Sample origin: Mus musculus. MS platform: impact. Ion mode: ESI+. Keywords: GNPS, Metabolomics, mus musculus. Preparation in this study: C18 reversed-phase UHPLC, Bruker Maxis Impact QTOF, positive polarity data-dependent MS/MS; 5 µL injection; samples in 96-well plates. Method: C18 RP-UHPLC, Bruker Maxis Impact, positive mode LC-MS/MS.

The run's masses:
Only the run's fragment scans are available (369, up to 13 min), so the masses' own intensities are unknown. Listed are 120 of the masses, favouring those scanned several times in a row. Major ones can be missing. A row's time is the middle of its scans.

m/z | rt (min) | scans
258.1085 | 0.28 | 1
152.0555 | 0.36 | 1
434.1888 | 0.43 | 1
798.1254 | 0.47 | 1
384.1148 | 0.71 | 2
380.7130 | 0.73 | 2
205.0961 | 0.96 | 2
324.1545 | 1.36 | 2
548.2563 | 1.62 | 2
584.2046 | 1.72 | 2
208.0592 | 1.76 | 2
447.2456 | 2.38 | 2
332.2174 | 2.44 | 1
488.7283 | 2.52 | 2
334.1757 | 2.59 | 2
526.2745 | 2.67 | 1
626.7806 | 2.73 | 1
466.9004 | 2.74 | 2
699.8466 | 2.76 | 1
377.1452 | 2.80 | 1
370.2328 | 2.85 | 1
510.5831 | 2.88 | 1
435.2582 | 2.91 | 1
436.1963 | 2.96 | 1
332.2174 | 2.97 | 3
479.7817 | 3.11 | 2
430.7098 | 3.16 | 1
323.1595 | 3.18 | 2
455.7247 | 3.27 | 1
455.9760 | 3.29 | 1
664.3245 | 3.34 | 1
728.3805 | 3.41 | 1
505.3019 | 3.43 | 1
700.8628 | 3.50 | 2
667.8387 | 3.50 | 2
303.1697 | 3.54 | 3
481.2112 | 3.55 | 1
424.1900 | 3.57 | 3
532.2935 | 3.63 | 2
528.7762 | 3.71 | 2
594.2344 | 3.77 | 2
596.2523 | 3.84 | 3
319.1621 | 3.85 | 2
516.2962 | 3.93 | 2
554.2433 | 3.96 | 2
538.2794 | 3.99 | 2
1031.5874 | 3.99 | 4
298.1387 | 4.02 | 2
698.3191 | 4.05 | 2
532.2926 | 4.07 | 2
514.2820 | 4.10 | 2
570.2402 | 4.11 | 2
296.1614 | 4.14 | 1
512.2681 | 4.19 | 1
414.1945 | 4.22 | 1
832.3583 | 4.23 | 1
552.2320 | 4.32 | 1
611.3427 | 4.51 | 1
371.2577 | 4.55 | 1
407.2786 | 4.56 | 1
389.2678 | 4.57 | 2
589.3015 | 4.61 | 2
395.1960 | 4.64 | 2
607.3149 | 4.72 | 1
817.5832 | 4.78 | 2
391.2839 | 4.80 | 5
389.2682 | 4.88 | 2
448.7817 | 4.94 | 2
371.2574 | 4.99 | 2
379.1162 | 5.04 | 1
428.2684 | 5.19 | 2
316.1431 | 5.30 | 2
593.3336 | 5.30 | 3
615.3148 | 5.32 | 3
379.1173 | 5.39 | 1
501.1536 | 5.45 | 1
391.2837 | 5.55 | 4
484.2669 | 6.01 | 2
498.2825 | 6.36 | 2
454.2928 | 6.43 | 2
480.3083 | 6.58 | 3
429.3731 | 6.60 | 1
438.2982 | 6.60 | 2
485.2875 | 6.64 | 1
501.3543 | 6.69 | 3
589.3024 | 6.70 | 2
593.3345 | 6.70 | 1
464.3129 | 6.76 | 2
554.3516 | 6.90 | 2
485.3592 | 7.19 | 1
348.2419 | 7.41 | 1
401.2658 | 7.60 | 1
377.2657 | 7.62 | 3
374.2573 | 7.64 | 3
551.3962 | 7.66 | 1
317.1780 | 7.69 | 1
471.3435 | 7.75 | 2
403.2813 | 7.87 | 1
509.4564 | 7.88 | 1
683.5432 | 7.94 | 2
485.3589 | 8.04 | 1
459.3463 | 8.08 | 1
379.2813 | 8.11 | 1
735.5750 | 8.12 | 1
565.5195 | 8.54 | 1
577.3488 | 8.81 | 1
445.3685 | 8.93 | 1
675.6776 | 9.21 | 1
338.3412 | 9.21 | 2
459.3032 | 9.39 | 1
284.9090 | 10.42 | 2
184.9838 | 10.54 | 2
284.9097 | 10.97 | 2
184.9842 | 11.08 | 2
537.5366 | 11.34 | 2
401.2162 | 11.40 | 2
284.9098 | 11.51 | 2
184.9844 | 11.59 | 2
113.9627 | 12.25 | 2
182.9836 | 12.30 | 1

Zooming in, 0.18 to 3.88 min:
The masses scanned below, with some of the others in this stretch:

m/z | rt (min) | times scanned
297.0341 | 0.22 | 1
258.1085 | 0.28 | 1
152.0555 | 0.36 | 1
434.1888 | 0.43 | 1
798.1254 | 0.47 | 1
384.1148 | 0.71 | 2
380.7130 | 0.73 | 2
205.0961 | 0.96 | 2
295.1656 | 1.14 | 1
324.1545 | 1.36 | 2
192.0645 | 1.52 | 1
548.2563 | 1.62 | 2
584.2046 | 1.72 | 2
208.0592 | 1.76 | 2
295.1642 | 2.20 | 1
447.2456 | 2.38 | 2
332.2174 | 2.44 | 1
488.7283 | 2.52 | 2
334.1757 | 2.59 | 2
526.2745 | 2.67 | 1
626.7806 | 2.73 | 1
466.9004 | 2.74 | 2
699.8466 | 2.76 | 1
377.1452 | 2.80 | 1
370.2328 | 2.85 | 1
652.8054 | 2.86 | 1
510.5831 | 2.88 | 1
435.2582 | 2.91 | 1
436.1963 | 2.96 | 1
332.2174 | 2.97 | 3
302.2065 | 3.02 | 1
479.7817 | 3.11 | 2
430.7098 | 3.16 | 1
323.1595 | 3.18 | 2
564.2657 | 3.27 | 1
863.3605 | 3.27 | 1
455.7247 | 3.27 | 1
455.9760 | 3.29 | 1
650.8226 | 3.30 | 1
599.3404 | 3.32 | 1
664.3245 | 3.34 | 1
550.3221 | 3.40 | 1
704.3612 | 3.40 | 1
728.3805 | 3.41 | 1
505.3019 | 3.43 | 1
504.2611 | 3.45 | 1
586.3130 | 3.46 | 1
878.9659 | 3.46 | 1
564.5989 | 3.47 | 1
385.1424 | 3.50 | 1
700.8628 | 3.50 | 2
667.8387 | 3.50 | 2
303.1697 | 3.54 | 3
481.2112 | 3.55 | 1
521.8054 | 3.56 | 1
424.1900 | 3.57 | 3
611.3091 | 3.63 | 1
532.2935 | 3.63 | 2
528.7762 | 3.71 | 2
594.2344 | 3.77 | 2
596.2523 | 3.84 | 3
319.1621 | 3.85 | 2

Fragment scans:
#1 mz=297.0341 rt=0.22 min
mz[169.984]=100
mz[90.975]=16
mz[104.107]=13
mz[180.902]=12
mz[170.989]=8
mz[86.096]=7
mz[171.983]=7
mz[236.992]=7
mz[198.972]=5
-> Likely inorganic or metal-containing ion. (p = 0.80)

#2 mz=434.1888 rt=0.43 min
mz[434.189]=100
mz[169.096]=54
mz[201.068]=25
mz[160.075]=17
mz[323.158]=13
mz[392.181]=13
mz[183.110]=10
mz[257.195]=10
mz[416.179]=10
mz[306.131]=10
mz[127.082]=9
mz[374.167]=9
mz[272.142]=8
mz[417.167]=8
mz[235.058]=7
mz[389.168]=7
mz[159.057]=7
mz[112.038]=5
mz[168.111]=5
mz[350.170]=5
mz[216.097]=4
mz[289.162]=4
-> Tentative composition C17H32N5O4S2+. (p = 0.53).
Peak formulas, by exact mass:
112.038 = C5H6NO2+
159.057 = C6H11N2OS+
160.075 = C10H10NO+
168.111 = C8H14N3O+
169.096 = C8H13N2O2+
216.097 = C8H14N3O4+
257.195 = C12H25N4O2+
272.142 = C12H22N3O2S+
374.167 = C15H28N5O2S2+ (C2H4O2 lost)
434.189 = precursor

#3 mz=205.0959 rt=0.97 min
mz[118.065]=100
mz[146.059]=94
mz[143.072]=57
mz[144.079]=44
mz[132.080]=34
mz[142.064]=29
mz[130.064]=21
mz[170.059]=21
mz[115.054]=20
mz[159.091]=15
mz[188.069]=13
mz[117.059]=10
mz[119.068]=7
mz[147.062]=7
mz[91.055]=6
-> C11H12N2O2, seen as [M+H]+. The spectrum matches Tryptophan, NC(Cc1c[nH]c2ccccc12)C(=O)O (MSI level 2).
Peak formulas, by exact mass:
91.055 = C7H7+
115.054 = C9H7+ (C2H6N2O2 lost)
118.065 = C8H8N+ (C3H5NO2 lost)
130.064 = C9H8N+ indolylmethyl (quinolinium)
132.080 = C9H10N+ (C2H3NO2 lost)
142.064 = C10H8N+ (CH5NO2 lost)
143.072 = C10H9N+•
144.079 = C10H10N+ (CH3NO2 lost)
146.059 = C9H8NO+ (C2H5NO lost)
159.091 = C10H11N2+ tryptophan immonium
170.059 = C11H8NO+ (H2O + NH3 lost)
188.069 = C11H10NO2+ (NH3 lost)

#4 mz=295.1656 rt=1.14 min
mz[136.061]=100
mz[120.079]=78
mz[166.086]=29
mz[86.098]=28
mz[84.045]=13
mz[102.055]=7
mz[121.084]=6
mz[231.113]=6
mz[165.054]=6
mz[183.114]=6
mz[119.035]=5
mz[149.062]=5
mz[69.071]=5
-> The ion is C15H23N2O4+. A better scan would help confirm this.

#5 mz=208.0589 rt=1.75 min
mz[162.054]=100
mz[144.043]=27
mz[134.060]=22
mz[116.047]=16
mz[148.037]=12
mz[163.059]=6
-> Ion C10H10NO4+, likely [M+H]+ of C10H9NO4; structure open. (p = 1.00).
Peak formulas, by exact mass:
144.043 = C9H6NO+ (CH2O2 + H2O lost)
148.037 = C8H6NO2+ (C2H4O2 lost)
162.054 = C9H8NO2+ (CH2O2 lost)
Chance of each structure for C10H9NO4 [M+H]+:
2-(7-hydroxy-2-oxo-1,3-dihydroindol-3-yl)acetic acid, O=C(O)CC1C(=O)Nc2c(O)cccc21, p=0.14
2-(6-hydroxy-2-oxo-1,3-dihydroindol-3-yl)acetic acid, O=C(O)CC1C(=O)Nc2cc(O)ccc21, p=0.05
2-(5-hydroxy-2-oxo-1,3-dihydroindol-3-yl)acetic acid, O=C(O)CC1C(=O)Nc2ccc(O)cc21 (in silico), p=0.03
something else, p=0.78

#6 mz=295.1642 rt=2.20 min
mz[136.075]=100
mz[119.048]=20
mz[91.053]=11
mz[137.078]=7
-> H-Tyr-Leu-OH, CC(C)CC(NC(=O)C(N)Cc1ccc(O)cc1)C(=O)O or a close isomer (C15H22N2O4, [M+H]+). (p = 0.95).
Peak formulas, by exact mass:
91.053 = C7H7+
119.048 = C8H7O+
136.075 = C8H10NO+
Chance of each structure for C15H22N2O4 [M+H]+:
H-Tyr-Leu-OH, CC(C)CC(NC(=O)C(N)Cc1ccc(O)cc1)C(=O)O, p=0.41
H-Tyr-Ile-OH, CCC(C)C(NC(=O)C(N)Cc1ccc(O)cc1)C(=O)O, p=0.09
something else, p=0.50

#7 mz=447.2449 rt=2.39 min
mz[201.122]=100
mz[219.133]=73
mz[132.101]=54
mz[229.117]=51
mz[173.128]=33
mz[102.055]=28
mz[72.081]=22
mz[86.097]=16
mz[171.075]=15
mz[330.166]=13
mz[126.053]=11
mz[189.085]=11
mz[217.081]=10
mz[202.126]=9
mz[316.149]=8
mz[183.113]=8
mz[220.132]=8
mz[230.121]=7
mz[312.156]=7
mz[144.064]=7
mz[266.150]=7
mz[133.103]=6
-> Ion C19H35N4O8+, likely [M+H]+ of C19H34N4O8; structure open. (p = 1.00).
Peak formulas, by exact mass:
72.081 = C4H10N+
102.055 = C4H8NO2+
126.053 = C6H8NO2+
132.101 = C6H14NO2+
171.075 = C7H11N2O3+
173.128 = C8H17N2O2+
189.085 = C7H13N2O4+
201.122 = C9H17N2O3+
217.081 = C8H13N2O5+
219.133 = C9H19N2O4+
220.132 = C13H18NO2+
229.117 = C10H17N2O4+

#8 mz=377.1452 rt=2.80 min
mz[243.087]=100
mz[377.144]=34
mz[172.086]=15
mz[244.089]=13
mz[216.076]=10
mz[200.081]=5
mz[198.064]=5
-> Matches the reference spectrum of Riboflavin. Formula C17H20N4O6, ion [M+H]+, structure c1(=O)[nH]c(=O)nc2n(CC(O)C(O)C(O)CO)c3cc(C)c(C)cc3nc1-2.
Peak formulas, by exact mass:
172.086 = C10H10N3+
198.064 = C11H8N3O+
200.081 = C11H10N3O+
243.087 = C12H11N4O2+
377.144 = precursor

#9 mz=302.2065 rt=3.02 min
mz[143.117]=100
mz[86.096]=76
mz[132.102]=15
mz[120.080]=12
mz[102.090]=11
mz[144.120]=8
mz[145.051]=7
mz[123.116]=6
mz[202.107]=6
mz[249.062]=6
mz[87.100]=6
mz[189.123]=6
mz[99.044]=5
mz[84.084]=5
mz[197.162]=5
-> Ion C14H28N3O4+, likely [M+H]+ of C14H27N3O4; structure open. (p = 0.95).
Peak formulas, by exact mass:
86.096 = C5H12N+
99.044 = C5H7O2+
102.090 = C5H12NO+
120.080 = C8H10N+
123.116 = C9H15+
132.102 = C6H14NO2+
143.117 = C7H15N2O+
189.123 = C8H17N2O3+
197.162 = C11H21N2O+
202.107 = C9H16NO4+
Chance of each structure for C14H27N3O4 [M+H]+:
Gly-Ile-Ile, CCC(C)C(NC(=O)C(NC(=O)CN)C(C)CC)C(=O)O, p=0.17
Gly-Leu-Ile, CCC(C)C(NC(=O)C(CC(C)C)NC(=O)CN)C(=O)O, p=0.05
Gly-Ile-Leu, CCC(C)C(NC(=O)CN)C(=O)NC(CC(C)C)C(=O)O, p=0.04
something else, p=0.74

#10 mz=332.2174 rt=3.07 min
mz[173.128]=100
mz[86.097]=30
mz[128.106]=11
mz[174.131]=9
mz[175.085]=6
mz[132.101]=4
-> Tentative composition C15H30N3O5+. (p = 0.68).
Peak formulas, by exact mass:
86.097 = C5H12N+
128.106 = C7H14NO+
132.101 = C6H14NO2+
173.128 = C8H17N2O2+
175.085 = C10H11N2O+
Chance of each structure for C15H29N3O5 [M+H]+:
Ser-Leu-Leu, CC(C)CC(NC(=O)C(CC(C)C)NC(=O)C(N)CO)C(=O)O, p=0.15
Ser-Ile-Ile, CCC(C)C(NC(=O)C(NC(=O)C(N)CO)C(C)CC)C(=O)O, p=0.04
Thr-Val-Leu, CC(C)CC(NC(=O)C(NC(=O)C(N)C(C)O)C(C)C)C(=O)O, p=0.04
Ser-Ile-Leu, CCC(C)C(NC(=O)C(N)CO)C(=O)NC(CC(C)C)C(=O)O, p=0.04
Ser-Leu-Ile, CCC(C)C(NC(=O)C(CC(C)C)NC(=O)C(N)CO)C(=O)O, p=0.03
something else, p=0.70

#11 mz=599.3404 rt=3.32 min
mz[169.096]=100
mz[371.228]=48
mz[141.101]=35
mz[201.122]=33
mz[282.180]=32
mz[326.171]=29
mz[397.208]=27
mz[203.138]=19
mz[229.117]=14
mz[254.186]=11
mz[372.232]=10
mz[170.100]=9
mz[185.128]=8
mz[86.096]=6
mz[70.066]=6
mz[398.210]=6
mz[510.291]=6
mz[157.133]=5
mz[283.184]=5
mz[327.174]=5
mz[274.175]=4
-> Ion C27H47N6O9+, likely [M+H]+ of C27H46N6O9; structure open. (p = 0.99). Class: Polypeptides.
Peak formulas, by exact mass:
70.066 = C4H8N+
86.096 = C5H12N+
141.101 = C7H13N2O+
157.133 = C8H17N2O+
169.096 = C8H13N2O2+
185.128 = C9H17N2O2+
201.122 = C9H17N2O3+
203.138 = C9H19N2O3+
274.175 = C12H24N3O4+
282.180 = C14H24N3O3+
397.208 = C18H29N4O6+
510.291 = C24H40N5O7+ (C3H7NO2 lost)

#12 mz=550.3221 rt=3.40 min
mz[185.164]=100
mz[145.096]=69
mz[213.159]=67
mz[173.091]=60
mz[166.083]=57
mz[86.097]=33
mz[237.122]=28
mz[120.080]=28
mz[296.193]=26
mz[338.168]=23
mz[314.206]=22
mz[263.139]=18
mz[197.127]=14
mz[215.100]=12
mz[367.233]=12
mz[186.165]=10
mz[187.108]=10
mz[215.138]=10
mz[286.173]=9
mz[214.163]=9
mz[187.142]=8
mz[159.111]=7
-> Ion C27H44N5O7+, likely [M+H]+ of C27H43N5O7; structure open. (p = 0.99).
Peak formulas, by exact mass:
86.097 = C5H12N+
120.080 = C8H10N+
145.096 = C6H13N2O2+
159.111 = C7H15N2O2+
173.091 = C7H13N2O3+
185.164 = C10H21N2O+
197.127 = C10H17N2O2+
213.159 = C11H21N2O2+
215.100 = C9H15N2O4+
215.138 = C10H19N2O3+
237.122 = C12H17N2O3+
263.139 = C17H17N3+•
286.173 = C13H24N3O4+
296.193 = C15H26N3O3+
314.206 = C15H28N3O4+
338.168 = C16H24N3O5+
Chance of each structure for C27H43N5O7 [M+H]+:
CC(C)CC(NC(=O)C(N)C(C)C)C(=O)NC(C(=O)NC(C)C(=O)NC(Cc1ccccc1)C(=O)O)C(C)O (in silico), p=0.14
something else, p=0.86

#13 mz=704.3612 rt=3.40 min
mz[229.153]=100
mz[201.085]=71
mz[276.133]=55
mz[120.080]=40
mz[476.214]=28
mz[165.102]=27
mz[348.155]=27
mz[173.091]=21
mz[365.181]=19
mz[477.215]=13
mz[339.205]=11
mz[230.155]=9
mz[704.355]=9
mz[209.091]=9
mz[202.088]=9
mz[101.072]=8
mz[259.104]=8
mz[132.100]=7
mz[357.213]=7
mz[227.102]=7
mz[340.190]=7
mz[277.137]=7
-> Ion C33H50N7O10+, likely [M+H]+ of C33H49N7O10; structure open. (p = 0.97).
Peak formulas, by exact mass:
120.080 = C8H10N+
132.100 = C6H14NO2+
165.102 = C9H13N2O+
173.091 = C7H13N2O3+
201.085 = C8H13N2O4+
209.091 = C10H13N2O3+
229.153 = C11H21N2O3+
276.133 = C14H18N3O3+
339.205 = C21H27N2O2+
365.181 = C17H25N4O5+
476.214 = C22H30N5O7+
704.355 = precursor

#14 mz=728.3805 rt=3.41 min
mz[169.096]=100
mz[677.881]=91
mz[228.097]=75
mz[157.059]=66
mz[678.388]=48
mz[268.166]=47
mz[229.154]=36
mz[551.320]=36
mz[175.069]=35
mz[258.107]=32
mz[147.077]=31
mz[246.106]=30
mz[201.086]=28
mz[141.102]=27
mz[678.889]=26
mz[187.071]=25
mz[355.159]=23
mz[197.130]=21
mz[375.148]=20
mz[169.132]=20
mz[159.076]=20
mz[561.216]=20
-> Small ions: 157.059 C6H9N2O3+, 141.102 C7H13N2O+. No formula scored well. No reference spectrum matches.

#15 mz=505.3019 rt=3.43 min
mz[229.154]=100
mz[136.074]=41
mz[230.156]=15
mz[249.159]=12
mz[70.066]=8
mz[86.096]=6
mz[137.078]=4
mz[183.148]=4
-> Tentatively CCC(C)C(NC(=O)C1CCCN1C(=O)C(NC(=O)C(N)Cc1ccc(O)cc1)C(C)CC)C(=O)O or a related isomer (C26H40N4O6, [M+H]+). (p = 0.53).
Peak formulas, by exact mass:
86.096 = C5H12N+
136.074 = C8H10NO+
183.148 = C10H19N2O+
229.154 = C11H21N2O3+
249.159 = C14H21N2O2+

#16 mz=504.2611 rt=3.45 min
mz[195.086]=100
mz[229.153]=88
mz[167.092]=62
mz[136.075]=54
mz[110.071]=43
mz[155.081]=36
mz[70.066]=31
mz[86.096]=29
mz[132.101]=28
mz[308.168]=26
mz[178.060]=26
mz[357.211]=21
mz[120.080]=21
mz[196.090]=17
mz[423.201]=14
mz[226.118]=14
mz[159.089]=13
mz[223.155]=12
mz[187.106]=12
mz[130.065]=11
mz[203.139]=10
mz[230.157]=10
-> Small ions: 130.065 C9H8N+, 120.080 C8H10N+, 86.096 C5H12N+. Possible markers: 120.080 (phenylalanine immonium), 86.096 (leucine or isoleucine immonium). No formula scored well. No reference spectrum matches.

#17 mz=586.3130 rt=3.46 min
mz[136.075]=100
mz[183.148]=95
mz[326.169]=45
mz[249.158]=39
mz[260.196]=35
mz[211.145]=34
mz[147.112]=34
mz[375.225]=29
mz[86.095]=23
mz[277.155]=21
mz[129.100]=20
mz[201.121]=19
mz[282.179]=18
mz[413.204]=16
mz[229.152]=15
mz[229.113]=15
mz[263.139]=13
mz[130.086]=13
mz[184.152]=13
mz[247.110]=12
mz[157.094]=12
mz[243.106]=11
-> Small ions: 136.075 C8H10NO+, 130.086 C6H12NO2+, 86.095 C5H12N+. Possible markers: 136.075 (tyrosine immonium), 86.095 (leucine or isoleucine immonium). No formula scored well. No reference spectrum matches.

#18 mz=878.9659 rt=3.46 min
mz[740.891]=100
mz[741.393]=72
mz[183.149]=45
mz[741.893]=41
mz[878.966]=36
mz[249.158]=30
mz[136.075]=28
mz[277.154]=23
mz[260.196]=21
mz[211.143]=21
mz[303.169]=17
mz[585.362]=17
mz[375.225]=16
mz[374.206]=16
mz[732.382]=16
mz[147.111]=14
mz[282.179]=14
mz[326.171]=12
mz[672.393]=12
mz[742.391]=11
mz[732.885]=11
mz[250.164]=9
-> Small ions: 147.111 C6H15N2O2+, 136.075 C8H10NO+. Possible markers: 136.075 (tyrosine immonium). No formula scored well. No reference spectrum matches.

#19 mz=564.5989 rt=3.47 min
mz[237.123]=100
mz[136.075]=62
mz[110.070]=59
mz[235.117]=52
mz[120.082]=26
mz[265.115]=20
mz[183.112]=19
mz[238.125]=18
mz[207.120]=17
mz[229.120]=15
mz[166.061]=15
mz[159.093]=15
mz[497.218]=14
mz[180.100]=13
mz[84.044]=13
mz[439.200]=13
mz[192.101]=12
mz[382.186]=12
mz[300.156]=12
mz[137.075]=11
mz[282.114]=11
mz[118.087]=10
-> Small ions: 136.075 C8H10NO+, 84.044 C4H6NO+. Possible markers: 136.075 (tyrosine immonium). No formula scored well. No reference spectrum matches.

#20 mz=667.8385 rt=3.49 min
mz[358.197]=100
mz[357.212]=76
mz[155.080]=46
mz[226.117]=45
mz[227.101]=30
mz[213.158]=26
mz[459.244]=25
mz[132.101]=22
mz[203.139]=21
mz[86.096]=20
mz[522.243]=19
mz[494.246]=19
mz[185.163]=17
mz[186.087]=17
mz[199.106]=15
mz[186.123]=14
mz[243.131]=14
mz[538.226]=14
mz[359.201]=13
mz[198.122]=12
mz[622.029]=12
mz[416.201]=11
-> Small ions: 132.101 C6H14NO2+, 86.096 C5H12N+. Possible markers: 86.096 (leucine or isoleucine immonium). No formula scored well. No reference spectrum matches.

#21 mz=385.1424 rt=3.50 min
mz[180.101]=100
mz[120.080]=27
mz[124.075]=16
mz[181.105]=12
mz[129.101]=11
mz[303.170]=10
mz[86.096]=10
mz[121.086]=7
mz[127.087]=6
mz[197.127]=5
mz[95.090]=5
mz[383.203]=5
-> Small ions: 127.087 C6H11N2O+, 124.075 C7H10NO+, 120.080 C8H10N+, 86.096 C5H12N+. Possible markers: 120.080 (phenylalanine immonium). Candidate ion formulas, none certain: C17H25N2O6S+, score 0.27. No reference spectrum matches.

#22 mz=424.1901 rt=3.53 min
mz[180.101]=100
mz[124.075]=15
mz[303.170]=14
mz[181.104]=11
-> Candidate ion formulas, none certain: C20H30N3O5S+, score 0.10. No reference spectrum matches.

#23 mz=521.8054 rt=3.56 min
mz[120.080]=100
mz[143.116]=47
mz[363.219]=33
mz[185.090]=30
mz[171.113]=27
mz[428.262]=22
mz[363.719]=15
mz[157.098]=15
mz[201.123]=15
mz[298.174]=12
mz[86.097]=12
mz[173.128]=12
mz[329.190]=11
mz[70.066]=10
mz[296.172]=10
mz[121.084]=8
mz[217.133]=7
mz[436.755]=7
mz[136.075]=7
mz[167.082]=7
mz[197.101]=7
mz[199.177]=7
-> Small ions: 120.080 C8H10N+, 86.097 C5H12N+. Possible markers: 120.080 (phenylalanine immonium). No formula scored well. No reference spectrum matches.

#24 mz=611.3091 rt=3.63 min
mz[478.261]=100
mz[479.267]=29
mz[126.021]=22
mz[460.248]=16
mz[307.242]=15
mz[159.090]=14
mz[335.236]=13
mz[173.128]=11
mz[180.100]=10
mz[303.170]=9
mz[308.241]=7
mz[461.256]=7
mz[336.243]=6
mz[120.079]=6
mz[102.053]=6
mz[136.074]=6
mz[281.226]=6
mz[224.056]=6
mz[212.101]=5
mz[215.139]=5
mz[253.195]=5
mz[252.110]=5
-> Small ions: 120.079 C8H10N+, 102.053 C4H8NO2+. No formula scored well. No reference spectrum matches.

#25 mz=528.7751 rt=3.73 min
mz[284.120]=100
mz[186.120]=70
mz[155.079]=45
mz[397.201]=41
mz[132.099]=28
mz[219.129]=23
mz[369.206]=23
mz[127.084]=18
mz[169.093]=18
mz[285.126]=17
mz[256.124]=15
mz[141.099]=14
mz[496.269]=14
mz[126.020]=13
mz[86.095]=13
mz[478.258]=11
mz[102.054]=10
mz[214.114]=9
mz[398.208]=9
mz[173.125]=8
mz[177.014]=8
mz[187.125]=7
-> Small ions: 102.054 C4H8NO2+, 86.095 C5H12N+. No formula scored well. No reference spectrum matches.

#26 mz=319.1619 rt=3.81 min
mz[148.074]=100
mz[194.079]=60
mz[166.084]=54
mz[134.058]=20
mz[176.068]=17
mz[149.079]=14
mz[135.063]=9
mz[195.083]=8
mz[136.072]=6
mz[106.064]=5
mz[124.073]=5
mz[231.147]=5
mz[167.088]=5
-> Small ions: 106.064 C7H8N+. Candidate ion formulas, none certain: C12H23N4O6+, score 0.16. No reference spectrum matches.

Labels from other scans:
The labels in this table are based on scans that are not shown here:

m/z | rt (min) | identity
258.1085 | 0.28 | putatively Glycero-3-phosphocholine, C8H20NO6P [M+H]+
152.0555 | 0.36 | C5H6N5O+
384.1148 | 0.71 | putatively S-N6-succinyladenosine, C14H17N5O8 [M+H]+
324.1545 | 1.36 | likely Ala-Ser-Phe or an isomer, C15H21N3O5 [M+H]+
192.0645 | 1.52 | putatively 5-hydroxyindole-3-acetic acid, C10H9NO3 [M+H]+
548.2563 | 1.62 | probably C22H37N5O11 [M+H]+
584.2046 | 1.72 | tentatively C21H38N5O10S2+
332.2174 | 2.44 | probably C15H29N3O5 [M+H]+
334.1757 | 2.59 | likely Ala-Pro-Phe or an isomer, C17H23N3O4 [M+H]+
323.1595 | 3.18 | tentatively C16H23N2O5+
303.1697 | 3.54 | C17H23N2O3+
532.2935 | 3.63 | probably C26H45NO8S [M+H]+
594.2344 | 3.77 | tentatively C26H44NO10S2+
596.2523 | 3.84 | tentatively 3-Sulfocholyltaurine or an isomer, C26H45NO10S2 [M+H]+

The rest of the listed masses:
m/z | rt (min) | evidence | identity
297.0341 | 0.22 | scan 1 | probably an inorganic or metal-containing ion
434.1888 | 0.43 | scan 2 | tentatively C17H32N5O4S2+
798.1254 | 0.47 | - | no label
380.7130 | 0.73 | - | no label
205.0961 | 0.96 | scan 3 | putatively Tryptophan, C11H12N2O2 [M+H]+
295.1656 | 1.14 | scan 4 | probably C15H23N2O4+
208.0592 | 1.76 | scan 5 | probably C10H9NO4 [M+H]+
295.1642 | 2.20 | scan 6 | H-Tyr-Leu-OH or an isomer, C15H22N2O4 [M+H]+
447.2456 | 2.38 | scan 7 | probably C19H34N4O8 [M+H]+
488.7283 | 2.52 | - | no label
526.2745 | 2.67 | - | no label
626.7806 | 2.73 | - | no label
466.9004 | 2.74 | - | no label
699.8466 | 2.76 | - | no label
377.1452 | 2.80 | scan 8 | putatively Riboflavin, C17H20N4O6 [M+H]+
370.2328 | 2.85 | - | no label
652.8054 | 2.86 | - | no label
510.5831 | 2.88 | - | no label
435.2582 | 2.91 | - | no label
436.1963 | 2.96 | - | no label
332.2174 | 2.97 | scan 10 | tentatively C15H30N3O5+
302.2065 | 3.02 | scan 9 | probably C14H27N3O4 [M+H]+
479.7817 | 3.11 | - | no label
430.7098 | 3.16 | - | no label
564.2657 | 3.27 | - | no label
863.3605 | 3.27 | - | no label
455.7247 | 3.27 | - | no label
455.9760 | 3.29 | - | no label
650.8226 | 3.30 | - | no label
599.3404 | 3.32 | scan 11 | probably C27H46N6O9 [M+H]+
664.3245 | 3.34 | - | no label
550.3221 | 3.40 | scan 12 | probably C27H43N5O7 [M+H]+
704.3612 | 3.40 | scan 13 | probably C33H49N7O10 [M+H]+
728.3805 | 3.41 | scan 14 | no label
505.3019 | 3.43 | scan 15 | tentatively CCC(C)C(NC(=O)C1CCCN1C(=O)C(NC(=O)C(N)Cc1ccc(O)cc1)C(C)CC)C(=O)O or an isomer, C26H40N4O6 [M+H]+
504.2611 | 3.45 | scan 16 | no label
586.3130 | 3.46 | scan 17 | no label
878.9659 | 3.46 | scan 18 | no label
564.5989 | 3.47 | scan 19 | no label
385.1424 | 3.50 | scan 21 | no label
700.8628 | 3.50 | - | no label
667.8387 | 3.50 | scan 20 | no label
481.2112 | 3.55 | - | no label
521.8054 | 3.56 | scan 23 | no label
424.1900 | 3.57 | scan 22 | no label
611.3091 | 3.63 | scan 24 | no label
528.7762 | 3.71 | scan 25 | no label
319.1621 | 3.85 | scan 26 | no label